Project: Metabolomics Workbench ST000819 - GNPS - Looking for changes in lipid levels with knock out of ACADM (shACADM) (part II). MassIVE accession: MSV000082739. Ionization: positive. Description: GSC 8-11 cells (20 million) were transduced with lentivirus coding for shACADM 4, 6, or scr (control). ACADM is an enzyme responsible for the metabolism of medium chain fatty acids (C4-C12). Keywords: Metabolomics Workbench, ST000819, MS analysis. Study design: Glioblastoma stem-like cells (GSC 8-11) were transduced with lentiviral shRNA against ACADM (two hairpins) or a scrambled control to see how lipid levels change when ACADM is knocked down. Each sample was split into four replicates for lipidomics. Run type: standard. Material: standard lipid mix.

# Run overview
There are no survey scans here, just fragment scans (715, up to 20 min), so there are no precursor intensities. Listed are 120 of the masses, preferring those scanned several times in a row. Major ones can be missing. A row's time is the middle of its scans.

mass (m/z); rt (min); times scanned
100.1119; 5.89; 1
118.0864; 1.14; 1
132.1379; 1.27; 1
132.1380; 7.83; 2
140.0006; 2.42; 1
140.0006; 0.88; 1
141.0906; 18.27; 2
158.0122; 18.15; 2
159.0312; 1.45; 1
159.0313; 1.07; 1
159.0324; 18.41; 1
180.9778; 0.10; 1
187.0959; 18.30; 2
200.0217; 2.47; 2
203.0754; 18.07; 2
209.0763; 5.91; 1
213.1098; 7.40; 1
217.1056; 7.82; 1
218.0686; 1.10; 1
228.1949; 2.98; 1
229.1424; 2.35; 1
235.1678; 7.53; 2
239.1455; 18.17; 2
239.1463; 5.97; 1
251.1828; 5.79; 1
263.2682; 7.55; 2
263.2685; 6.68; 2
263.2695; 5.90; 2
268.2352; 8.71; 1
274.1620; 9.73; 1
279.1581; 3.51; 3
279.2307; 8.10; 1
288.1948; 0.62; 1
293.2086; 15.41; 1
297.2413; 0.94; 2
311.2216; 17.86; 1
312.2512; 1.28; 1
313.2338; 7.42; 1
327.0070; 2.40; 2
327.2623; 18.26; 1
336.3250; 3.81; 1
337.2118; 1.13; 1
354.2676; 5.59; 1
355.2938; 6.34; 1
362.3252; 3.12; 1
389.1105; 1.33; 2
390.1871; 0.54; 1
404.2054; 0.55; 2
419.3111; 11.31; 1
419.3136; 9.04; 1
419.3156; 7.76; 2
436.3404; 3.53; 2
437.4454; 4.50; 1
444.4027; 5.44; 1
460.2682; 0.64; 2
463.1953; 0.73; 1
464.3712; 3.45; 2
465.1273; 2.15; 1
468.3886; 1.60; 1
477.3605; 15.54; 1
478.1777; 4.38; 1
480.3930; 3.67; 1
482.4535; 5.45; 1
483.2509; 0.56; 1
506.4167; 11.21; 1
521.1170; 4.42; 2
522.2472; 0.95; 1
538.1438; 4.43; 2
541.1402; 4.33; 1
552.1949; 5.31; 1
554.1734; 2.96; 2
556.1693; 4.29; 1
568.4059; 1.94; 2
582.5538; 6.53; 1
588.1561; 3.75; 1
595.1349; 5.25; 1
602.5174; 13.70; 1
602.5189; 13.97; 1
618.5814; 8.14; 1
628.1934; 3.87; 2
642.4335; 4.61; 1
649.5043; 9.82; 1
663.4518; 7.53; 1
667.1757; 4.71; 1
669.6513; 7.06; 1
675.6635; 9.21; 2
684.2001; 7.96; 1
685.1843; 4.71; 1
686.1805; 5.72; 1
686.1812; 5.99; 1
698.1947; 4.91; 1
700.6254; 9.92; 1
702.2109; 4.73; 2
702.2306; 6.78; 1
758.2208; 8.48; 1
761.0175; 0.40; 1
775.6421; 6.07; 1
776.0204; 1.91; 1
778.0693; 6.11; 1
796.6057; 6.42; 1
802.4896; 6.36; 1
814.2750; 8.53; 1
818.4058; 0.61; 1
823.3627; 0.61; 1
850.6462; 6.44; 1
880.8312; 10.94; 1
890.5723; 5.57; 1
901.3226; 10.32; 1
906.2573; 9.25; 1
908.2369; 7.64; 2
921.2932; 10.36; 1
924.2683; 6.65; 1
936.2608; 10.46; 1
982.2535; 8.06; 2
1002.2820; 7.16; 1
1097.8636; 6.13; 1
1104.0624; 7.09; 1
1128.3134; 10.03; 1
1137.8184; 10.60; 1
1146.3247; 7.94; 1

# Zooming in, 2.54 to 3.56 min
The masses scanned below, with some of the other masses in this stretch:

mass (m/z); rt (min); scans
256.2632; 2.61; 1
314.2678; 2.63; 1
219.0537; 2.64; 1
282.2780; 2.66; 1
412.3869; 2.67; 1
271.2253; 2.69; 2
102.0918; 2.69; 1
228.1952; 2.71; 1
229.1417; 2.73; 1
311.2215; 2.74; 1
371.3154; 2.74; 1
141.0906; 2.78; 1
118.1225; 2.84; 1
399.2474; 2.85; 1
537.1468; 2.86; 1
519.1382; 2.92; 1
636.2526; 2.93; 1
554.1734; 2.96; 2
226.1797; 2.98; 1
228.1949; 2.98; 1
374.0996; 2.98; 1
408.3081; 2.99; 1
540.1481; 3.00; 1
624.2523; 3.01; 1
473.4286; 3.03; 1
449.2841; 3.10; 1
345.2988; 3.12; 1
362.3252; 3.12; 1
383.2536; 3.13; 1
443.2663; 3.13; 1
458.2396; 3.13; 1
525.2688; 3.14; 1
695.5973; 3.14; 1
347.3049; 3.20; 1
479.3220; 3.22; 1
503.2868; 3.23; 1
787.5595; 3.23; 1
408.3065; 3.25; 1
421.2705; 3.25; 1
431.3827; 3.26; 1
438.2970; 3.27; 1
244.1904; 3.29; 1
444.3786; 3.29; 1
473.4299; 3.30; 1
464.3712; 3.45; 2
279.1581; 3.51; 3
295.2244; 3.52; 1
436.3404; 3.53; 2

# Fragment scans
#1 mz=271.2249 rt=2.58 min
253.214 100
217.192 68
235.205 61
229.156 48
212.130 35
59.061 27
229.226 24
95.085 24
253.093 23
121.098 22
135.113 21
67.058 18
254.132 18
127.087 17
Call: Ion formula probably C16H31O3+.

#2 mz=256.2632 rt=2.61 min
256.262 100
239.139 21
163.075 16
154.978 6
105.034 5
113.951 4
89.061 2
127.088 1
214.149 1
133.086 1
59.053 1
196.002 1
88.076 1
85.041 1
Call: Ion formula probably C16H34NO+.

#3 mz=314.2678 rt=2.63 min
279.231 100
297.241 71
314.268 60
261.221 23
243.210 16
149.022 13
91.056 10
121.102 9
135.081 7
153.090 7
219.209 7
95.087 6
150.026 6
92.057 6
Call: Ion formula C18H36NO3+; adduct and structure open. Confidence 0.92.
Peak assignments: 135.081 C9H11O+; 153.090 C9H13O2+; 219.209 C16H27+; 243.210 C18H27+; 261.221 C18H29O+ (loss of 2 H2O + NH3); 279.231 C18H31O2+ (loss of H2O + NH3); 297.241 C18H33O3+ (loss of NH3); 314.268 C18H36NO3+ precursor

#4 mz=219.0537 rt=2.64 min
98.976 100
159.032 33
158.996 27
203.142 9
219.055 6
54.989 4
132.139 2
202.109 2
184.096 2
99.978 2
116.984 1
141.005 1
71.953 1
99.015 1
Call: Likely metal adduct ion. Confidence 0.60.

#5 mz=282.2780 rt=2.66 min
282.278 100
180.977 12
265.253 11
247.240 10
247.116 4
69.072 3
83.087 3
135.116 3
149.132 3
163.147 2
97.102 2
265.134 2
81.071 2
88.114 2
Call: Ion formula C18H36NO+; adduct and structure open.

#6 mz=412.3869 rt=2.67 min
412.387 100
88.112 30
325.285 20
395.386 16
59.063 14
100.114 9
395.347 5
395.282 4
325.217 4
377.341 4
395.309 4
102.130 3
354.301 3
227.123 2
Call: By mass alone: 88.112 C5H14N+. Candidate ion formulas, none certain: C24H50N3O2+, score 0.13.

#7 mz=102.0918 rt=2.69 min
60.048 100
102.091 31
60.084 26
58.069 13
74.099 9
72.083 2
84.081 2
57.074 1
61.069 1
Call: Ion formula probably C5H12NO+.

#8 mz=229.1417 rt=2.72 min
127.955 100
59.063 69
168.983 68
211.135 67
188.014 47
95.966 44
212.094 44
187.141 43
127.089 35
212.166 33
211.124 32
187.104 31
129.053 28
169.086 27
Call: No confident match or formula.

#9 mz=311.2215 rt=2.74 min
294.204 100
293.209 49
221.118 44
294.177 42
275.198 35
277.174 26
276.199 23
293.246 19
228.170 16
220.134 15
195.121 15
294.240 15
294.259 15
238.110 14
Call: Losses from the precursor: H2O to 293.209.

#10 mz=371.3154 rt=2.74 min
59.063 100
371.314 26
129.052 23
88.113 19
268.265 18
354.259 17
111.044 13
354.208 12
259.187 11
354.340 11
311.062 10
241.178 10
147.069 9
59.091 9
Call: By mass alone: 88.113 C5H14N+.

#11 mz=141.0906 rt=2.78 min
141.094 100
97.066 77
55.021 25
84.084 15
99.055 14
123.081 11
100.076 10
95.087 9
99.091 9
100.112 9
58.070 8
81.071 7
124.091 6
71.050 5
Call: By mass alone: 123.081 C8H11O+, 99.091 C5H11N2+, 97.066 C6H9O+, 81.071 C6H9+, 71.050 C4H7O+.

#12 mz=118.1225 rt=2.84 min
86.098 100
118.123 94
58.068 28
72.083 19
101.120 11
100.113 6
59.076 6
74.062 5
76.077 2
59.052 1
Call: Ion formula probably C6H16NO+. Another ion of the same compound would help confirm this.

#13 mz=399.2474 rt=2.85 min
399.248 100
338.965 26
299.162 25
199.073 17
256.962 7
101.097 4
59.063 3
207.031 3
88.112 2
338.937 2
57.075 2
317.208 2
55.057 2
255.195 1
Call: Ion formula probably C18H40O7P+. Confidence 0.79.
Peak assignments: 101.097 C6H13O+; 255.195 C15H27O3+; 299.162 C12H28O6P+; 399.248 C18H40O7P+ precursor

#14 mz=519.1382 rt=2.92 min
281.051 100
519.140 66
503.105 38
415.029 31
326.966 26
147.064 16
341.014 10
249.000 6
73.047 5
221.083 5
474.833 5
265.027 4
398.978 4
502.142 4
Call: Likely siloxane background ion. Confidence 0.95.

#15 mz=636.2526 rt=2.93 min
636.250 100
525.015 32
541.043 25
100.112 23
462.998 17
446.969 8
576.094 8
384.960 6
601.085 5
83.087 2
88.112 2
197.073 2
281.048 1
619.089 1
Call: By mass alone: 100.112 C6H14N+, 88.112 C5H14N+, 83.087 C6H11+.

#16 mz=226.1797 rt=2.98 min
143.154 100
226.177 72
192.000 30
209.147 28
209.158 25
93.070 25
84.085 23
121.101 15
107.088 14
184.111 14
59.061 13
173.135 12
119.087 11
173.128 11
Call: By mass alone: 121.101 C9H13+, 93.070 C7H9+.

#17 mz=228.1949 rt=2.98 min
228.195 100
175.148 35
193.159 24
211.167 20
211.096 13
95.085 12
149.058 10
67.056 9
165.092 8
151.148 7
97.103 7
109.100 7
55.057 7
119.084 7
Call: Losses from the precursor: NH3 to 211.167, H2O + NH3 to 193.159. Candidate ion formulas, none certain: C13H26NO2+, score 0.69. If right, neutral C13H25NO2, [M+H]+. Under C13H26NO2+: peaks explained: 211.167 C13H23O2+, 193.159 C13H21O+, 175.148 C13H19+, 151.148 C11H19+, 119.084 C9H11+, 109.100 C8H13+, 95.085 C7H11+.

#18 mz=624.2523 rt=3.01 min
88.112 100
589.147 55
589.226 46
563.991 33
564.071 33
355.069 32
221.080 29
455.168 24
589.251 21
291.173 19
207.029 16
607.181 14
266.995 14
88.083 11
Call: By mass alone: 88.112 C5H14N+.

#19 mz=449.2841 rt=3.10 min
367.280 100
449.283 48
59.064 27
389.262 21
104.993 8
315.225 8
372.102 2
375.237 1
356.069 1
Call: Losses from the precursor: C2H4O2 to 389.262. Candidate ion formulas, none certain: C21H41N2O8+, score 0.18.

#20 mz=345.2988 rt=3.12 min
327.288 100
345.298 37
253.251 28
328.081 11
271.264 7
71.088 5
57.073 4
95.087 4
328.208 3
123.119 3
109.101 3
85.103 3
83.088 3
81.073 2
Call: Likely formula C20H40O4 ([M+H]+, ion C20H41O4+). Confidence 0.83. Class: Glycerolipids. A better scan would help confirm this.
Peak assignments: 253.251 C17H33O+ (loss of C3H8O3); 271.264 C17H35O2+ (loss of C3H6O2); 327.288 C20H39O3+ (loss of H2O); 345.298 C20H41O4+ precursor

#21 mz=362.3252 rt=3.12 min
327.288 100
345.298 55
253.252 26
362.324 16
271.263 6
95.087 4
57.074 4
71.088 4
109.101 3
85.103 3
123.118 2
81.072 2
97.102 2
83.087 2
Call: Comes out with scan 20, and together they fit one molecule, C20H40O4, as [M+H]+ there and [M+NH4]+ here. Likely the lipid MG 17:0 (C20H40O4, [M+NH4]+). Confidence 0.83.
Peak assignments: 95.087 C7H11+; 253.252 C17H33O+; 271.263 C17H35O2+ (loss of C3H9NO2); 327.288 C20H39O3+ (loss of H2O + NH3); 345.298 C20H41O4+ (loss of NH3); 362.324 C20H44NO4+ precursor

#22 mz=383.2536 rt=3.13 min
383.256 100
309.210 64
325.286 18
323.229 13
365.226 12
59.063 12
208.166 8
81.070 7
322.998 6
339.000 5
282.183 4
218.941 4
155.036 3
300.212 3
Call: Appears at about the same time as scan 21, and the two masses fit one molecule, C20H40O4, as [M+NH4]+ there and [M+K]+ here. The ion is then C20H40KO4+.

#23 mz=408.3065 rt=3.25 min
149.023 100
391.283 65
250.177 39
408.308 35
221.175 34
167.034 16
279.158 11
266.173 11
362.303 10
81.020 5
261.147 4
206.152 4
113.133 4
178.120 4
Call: Likely formula C24H38O4 ([M+NH4]+, ion C24H42NO4+). Confidence 0.86. Class: Benzene and substituted derivatives.
Peak assignments: 149.023 C8H5O3+; 167.034 C8H7O4+; 221.175 C11H25O4+; 266.173 C15H24NO3+; 279.158 C16H23O4+; 362.303 C23H40NO2+ (loss of CH2O2); 391.283 C24H39O4+ (loss of NH3); 408.308 C24H42NO4+ precursor

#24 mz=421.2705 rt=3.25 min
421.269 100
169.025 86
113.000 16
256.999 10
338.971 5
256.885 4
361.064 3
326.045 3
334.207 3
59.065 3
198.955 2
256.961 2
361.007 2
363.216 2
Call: Candidate ion formulas, none certain: C21H42O6P+, score 0.10.

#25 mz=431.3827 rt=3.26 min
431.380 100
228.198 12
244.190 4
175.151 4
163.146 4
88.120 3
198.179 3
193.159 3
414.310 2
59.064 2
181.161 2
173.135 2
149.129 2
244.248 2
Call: No confident match or formula.

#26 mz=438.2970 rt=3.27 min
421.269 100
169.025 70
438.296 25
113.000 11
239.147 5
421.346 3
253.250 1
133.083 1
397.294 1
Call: Losses from the precursor: NH3 to 421.269. Candidate ion formulas, none certain: C21H45NO6P+, score 0.77. Under C21H45NO6P+: fragments: 421.269 C21H42O6P+, 169.025 C4H10O5P+, 113.000 CH6O4P+.

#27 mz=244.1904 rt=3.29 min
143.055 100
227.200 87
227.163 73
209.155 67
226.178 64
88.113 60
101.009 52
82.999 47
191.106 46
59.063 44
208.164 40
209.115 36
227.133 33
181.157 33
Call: Losses from the precursor: NH3 to 227.163. By mass alone: 88.113 C5H14N+.

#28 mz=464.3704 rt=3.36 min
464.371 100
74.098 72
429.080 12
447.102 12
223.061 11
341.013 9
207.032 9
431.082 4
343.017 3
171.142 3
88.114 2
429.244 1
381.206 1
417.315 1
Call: Likely siloxane background ion. A better scan would help confirm this. Confidence 0.93.

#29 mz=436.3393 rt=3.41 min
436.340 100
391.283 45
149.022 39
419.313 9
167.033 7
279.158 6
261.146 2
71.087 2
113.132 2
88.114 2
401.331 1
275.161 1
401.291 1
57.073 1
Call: Likely formula C26H42O4 ([M+NH4]+, ion C26H46NO4+). Confidence 0.94. Class: Benzene and substituted derivatives.
Peak assignments: 149.022 C8H5O3+; 167.033 C8H7O4+; 279.158 C16H23O4+; 391.283 C24H39O4+ (loss of C2H7N); 419.313 C26H43O4+ (loss of NH3); 436.340 C26H46NO4+ precursor

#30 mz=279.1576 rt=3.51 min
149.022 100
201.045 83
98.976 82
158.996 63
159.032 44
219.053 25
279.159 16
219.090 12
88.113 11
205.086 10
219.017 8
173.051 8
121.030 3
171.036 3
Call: Reads as calcium adduct ion (CaC10H27N2O4+). Confidence 0.73.

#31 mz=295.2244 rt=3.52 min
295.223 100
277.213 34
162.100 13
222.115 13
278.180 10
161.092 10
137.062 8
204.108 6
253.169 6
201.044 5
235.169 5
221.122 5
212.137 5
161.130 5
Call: Losses from the precursor: H2O to 277.213.

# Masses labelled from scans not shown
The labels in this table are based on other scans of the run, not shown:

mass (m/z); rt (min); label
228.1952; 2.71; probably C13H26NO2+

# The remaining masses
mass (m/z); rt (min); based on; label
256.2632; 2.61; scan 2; tentatively C16H34NO+
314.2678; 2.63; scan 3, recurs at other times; C18H36NO3+ (perhaps background, or a peak's tail)
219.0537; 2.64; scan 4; probably a metal adduct ion
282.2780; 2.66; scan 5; probably C18H36NO+
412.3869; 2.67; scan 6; unknown
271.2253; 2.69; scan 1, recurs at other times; tentatively C16H31O3+ (perhaps background, or a peak's tail)
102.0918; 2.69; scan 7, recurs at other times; tentatively C5H12NO+ (perhaps background, or a peak's tail)
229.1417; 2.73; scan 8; unknown
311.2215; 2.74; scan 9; unknown
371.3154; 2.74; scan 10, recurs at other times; unknown (perhaps background, or a peak's tail)
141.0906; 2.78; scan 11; unknown
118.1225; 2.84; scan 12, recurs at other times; tentatively C6H16NO+ (perhaps background, or a peak's tail)
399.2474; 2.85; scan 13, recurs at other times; tentatively C18H40O7P+ (perhaps background, or a peak's tail)
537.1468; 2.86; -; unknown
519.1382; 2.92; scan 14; probably a siloxane background ion
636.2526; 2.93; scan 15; unknown
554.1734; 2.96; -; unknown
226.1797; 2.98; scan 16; unknown
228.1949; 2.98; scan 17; unknown
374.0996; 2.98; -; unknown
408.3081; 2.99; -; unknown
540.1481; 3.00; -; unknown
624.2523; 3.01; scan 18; unknown
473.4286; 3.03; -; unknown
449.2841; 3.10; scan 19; unknown
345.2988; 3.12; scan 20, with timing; probably [M+H]+ of the molecule that gives 362.3252 (likely MG 17:0)
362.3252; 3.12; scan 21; likely MG 17:0, C20H40O4 [M+NH4]+
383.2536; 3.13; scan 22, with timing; probably [M+K]+ of the molecule that gives 362.3252 (likely MG 17:0)
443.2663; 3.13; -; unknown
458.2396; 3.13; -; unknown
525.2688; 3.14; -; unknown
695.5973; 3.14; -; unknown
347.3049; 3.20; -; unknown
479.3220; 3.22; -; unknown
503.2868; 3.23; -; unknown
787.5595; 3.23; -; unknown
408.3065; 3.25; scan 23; probably C24H38O4 [M+NH4]+
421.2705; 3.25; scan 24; unknown
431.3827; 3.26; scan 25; unknown
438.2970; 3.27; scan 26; unknown
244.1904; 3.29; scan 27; unknown
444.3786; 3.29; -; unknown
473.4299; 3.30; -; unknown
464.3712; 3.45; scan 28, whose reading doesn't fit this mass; unknown
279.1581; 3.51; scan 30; probably a calcium adduct ion
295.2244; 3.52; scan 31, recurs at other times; unknown (perhaps background, or a peak's tail)
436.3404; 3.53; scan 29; probably C26H42O4 [M+NH4]+

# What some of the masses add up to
- At 3.12 min, 3 masses probably come from one molecule, likely MG 17:0 (C20H40O4): 362.3252 [M+NH4]+, 345.2988 [M+H]+ and 383.2536 [M+K]+.